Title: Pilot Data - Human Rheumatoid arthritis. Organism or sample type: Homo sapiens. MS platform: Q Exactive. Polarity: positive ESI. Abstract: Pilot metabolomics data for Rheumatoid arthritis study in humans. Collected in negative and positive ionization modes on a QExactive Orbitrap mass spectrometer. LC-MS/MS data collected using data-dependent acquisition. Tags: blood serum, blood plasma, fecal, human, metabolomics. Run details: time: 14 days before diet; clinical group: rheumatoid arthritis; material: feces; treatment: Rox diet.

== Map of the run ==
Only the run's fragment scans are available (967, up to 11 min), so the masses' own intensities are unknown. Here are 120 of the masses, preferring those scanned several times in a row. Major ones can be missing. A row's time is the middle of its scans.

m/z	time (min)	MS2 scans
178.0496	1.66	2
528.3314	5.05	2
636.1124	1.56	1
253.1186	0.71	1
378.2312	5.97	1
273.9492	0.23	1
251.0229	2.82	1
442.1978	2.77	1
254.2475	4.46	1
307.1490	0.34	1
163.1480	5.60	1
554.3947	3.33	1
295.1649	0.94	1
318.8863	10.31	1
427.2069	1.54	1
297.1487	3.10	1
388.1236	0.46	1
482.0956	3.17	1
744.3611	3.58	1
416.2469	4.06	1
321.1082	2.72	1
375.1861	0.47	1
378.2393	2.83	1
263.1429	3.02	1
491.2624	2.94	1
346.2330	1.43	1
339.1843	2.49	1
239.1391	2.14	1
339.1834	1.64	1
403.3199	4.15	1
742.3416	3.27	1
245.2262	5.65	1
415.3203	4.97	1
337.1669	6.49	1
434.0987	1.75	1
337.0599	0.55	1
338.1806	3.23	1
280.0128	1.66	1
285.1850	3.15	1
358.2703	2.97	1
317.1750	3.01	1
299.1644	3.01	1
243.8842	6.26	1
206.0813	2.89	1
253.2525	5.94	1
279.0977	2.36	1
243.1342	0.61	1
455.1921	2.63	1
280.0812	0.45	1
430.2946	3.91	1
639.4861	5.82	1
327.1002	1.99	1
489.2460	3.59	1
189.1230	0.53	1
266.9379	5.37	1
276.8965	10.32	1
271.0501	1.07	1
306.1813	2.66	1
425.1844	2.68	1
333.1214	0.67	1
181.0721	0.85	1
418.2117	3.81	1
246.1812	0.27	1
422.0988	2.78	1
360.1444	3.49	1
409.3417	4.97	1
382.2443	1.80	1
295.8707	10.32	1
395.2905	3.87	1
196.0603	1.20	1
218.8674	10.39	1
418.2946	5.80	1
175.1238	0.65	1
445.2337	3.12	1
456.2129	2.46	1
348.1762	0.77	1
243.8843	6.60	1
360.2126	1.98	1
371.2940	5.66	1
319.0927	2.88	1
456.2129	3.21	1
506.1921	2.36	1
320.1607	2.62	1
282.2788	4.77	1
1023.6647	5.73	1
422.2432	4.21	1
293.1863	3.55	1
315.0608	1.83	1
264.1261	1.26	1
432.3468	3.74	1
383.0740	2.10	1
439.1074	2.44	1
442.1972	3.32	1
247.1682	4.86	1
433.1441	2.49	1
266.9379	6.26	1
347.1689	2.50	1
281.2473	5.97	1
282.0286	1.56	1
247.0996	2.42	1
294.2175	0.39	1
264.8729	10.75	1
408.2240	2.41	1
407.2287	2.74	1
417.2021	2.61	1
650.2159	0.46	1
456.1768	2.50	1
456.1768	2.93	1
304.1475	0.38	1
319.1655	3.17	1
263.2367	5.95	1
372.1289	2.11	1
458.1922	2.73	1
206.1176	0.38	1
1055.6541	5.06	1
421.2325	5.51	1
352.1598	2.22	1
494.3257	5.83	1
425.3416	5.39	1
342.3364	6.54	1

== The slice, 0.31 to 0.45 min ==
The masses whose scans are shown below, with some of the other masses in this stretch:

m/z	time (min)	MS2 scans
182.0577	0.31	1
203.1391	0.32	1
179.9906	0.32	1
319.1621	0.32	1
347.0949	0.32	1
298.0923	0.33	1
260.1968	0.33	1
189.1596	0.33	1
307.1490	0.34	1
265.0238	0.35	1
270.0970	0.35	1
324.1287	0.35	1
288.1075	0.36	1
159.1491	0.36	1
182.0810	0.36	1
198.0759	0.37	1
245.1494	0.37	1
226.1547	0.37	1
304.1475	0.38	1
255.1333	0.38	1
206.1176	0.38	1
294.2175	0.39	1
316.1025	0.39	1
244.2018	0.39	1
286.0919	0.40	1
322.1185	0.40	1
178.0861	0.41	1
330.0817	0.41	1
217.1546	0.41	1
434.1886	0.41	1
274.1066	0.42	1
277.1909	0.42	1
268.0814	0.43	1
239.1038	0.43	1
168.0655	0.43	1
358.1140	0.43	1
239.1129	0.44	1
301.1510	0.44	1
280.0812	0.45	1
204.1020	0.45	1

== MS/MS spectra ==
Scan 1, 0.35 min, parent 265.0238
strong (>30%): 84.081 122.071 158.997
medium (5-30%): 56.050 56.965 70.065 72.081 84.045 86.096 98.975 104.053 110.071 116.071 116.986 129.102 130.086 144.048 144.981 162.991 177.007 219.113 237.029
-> Probably not a sample metabolite as such: calcium adduct ion, CaC7H13O8+.

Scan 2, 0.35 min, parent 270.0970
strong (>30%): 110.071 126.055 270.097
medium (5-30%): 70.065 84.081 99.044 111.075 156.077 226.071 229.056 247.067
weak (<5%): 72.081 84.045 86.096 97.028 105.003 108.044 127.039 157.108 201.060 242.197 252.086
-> The ion is C12H16NO6+. This ion alone may not settle the call.

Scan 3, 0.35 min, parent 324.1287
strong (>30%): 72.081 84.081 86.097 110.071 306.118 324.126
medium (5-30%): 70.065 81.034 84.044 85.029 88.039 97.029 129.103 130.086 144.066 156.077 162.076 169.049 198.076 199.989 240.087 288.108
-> Precursor loses H2O to 306.118, 2 H2O to 288.108, C6H10O5 to 162.076, C6H12O6 to 144.066. Small ions: 110.071 C5H8N3+, 86.097 C5H12N+, 84.081 C5H10N+, 72.081 C4H10N+, 70.065 C4H8N+. Possible markers: 110.071 (histidine immonium), 86.097 (leucine or isoleucine immonium), 84.081 (lysine or pipecolate immonium).

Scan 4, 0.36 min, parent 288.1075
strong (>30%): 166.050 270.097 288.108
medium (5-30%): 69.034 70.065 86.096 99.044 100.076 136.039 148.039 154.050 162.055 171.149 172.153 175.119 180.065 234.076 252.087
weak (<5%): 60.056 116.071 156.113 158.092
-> The ion is C12H18NO7+.

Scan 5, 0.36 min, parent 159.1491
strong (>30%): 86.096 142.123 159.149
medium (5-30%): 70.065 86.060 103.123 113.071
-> Putatively C3:0 Cadaverine (C8H18N2O, [M+H]+): CCC(=O)NCCCCCN

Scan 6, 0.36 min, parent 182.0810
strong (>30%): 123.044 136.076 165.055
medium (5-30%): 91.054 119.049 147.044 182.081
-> [M+H]+, C9H11NO3, NC(Cc1ccc(O)cc1)C(=O)O, Tyrosine [level 2]

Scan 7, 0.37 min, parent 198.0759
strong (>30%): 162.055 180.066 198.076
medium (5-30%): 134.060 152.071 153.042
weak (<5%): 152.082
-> The ion is C9H12NO4+. Likely class: Benzene and substituted derivatives.

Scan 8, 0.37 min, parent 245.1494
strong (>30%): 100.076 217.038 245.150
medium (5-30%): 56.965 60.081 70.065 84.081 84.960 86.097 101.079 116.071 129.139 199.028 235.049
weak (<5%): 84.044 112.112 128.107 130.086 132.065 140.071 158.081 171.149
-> Precursor loses C2H2O3 to 171.149. Tentative composition C11H21N2O4+. This scan alone may not settle the call.

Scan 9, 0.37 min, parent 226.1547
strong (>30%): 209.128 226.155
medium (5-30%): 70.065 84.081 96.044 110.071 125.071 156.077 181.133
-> Ion C11H20N3O2+, likely [M+H]+ of C11H19N3O2; structure open. Likely class: Carboxylic acids and derivatives.
Possible structures for C11H19N3O2 [M+H]+ (probability):
- NCCCCC1NC(=O)C2CCCN2C1=O, p=0.40
- other, p=0.60

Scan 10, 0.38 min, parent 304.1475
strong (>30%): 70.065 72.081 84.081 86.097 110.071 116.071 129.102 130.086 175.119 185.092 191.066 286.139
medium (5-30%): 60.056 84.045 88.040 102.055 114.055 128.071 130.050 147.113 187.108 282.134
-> Small ions: 110.071 C5H8N3+, 86.097 C5H12N+, 84.081 C5H10N+, 72.081 C4H10N+, 70.065 C4H8N+. Possible markers: 110.071 (histidine immonium), 86.097 (leucine or isoleucine immonium), 84.081 (lysine or pipecolate immonium).

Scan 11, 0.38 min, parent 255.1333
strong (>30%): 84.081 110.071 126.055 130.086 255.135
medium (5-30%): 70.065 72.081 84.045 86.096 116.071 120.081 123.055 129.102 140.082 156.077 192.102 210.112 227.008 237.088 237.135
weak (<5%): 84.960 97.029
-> Ion C12H19N2O4+, likely [M+H]+ of C12H18N2O4; structure open.

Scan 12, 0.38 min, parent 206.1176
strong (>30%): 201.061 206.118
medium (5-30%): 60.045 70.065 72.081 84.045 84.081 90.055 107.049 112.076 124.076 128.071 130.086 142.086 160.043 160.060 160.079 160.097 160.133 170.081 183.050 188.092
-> Precursor loses C6H6 to 128.071. Tentative composition C12H16NO2+.

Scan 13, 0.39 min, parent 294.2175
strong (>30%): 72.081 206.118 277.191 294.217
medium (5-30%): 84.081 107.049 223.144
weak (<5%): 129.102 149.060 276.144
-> The ion is C16H28N3O2+.

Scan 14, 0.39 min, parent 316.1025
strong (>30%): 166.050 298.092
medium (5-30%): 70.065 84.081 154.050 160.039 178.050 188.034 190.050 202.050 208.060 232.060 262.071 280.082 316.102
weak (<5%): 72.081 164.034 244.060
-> Level 3: related to the [M+H]+ ion of a known compound, O=C(O)c1ccc(O)c(NCC(O)C(O)C(O)CO)c1, with +CO (+27.9949 Da). Likely C13H17NO8, observed as [M+H]+. The formula is firmer than the structure.

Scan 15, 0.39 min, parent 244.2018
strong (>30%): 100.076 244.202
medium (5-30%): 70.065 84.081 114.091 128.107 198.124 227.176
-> Ion C12H26N3O2+, likely [M+H]+ of C12H25N3O2; structure open.
Possible structures for C12H25N3O2 [M+H]+ (probability):
- CCC(=O)NCCCCNCCCNC(C)=O (in silico), p=0.17
- CCC(=O)NCCCNCCCCNC(C)=O (in silico), p=0.04
- other, p=0.79

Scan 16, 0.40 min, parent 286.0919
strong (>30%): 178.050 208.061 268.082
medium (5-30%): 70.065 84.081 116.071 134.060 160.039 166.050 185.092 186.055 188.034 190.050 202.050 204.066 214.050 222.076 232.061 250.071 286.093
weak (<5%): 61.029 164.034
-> Ion C12H16NO7+, likely [M+H]+ of C12H15NO7; structure open.

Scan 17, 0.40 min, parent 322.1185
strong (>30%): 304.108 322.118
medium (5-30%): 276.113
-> Ion C18H16N3O3+, likely [M+H]+ of C18H15N3O3; structure open.
Possible structures for C18H15N3O3 [M+H]+ (probability):
- Brevianamide M, O=C1NC(O)c2nc3ccccc3c(=O)n2C1Cc1ccccc1, p=0.50
- O=C1C2=C(C3=NCCc4c[nH]c1c43)C1(C=CC(=O)C3OC31)CCN2 (in silico), p=0.05
- other, p=0.45

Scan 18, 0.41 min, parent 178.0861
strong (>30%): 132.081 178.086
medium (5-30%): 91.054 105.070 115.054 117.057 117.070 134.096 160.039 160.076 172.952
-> The ion is C10H12NO2+.

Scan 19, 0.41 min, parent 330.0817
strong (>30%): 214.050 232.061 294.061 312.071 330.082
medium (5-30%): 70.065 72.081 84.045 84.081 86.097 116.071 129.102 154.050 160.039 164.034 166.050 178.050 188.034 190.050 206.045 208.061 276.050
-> The ion is C13H16NO9+.

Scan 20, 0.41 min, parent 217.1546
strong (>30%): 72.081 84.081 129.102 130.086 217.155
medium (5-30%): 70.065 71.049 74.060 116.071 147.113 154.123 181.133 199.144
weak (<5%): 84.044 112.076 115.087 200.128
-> Neutral formula C10H20N2O3 ([M+H]+); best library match Lys-C4:0, SMILES CCCC(=O)NC(CCCCN)C(=O)O. Alternative with the same formula: C4:0 N-Acyl Lysine (CCCC(=O)NCCCCC(N)C(=O)O).

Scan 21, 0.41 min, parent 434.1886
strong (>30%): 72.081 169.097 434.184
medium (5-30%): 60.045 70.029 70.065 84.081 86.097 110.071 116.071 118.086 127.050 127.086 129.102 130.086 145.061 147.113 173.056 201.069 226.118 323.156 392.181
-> Small ions: 169.097 C8H13N2O2+, 129.102 C6H13N2O+, 84.081 C5H10N+, 72.081 C4H10N+, 70.065 C4H8N+. Possible markers: 84.081 (lysine or pipecolate immonium), 70.065 (proline immonium).

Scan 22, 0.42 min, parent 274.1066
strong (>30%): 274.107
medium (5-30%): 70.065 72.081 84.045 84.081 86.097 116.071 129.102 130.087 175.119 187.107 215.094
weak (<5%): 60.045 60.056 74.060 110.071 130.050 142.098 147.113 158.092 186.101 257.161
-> Tentative composition C15H16NO4+. This spectrum alone may not be enough to confirm it.

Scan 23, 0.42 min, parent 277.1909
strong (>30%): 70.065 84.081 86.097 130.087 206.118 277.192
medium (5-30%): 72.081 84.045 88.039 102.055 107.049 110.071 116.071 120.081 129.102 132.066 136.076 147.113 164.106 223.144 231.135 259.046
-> Tentative composition C16H25N2O2+.

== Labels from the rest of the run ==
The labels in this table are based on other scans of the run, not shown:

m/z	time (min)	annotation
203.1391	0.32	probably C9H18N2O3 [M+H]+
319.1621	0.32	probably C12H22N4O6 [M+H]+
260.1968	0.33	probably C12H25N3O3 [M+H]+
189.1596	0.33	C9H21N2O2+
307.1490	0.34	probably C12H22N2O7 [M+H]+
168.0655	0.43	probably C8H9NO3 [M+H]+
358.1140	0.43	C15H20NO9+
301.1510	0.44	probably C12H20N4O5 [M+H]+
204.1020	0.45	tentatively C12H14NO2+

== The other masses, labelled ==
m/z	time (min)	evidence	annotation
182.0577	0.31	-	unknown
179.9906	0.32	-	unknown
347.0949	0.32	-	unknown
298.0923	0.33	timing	probably [M+H-H2O]+ of the molecule that gives 316.1025 (C13H17NO8)
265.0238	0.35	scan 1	probably a calcium adduct ion
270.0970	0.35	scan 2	probably C12H16NO6+
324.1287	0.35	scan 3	unknown
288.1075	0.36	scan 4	C12H18NO7+
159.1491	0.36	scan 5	putatively C3:0 Cadaverine, C8H18N2O [M+H]+
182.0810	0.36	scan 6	putatively Tyrosine, C9H11NO3 [M+H]+
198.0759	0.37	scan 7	C9H12NO4+
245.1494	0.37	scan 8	tentatively C11H21N2O4+
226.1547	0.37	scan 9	probably C11H19N3O2 [M+H]+
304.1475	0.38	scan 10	unknown
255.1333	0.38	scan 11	probably C12H18N2O4 [M+H]+
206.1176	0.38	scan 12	tentatively C12H16NO2+
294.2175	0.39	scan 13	C16H28N3O2+
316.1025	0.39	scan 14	probably C13H17NO8 [M+H]+
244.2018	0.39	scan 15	probably C12H25N3O2 [M+H]+
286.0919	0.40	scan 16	probably C12H15NO7 [M+H]+
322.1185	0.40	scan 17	probably C18H15N3O3 [M+H]+
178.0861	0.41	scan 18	C10H12NO2+
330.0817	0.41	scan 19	C13H16NO9+
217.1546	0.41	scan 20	putatively Lys-C4:0 or an isomer, C10H20N2O3 [M+H]+
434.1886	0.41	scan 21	unknown
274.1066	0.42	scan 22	tentatively C15H16NO4+
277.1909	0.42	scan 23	tentatively C16H25N2O2+
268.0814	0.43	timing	probably [M+H-H2O]+ of the molecule that gives 286.0919 (C12H15NO7)
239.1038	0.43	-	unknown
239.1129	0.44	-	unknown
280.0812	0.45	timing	probably [M+H-2H2O]+ of the molecule that gives 316.1025 (C13H17NO8)

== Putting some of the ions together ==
- At 0.39 min, 3 masses probably come from one molecule, C13H17NO8: 316.1025 [M+H]+, 298.0923 [M+H-H2O]+ and 280.0812 [M+H-2H2O]+.
- At 0.40 min, 2 masses probably come from one molecule, C12H15NO7: 286.0919 [M+H]+ and 268.0814 [M+H-H2O]+.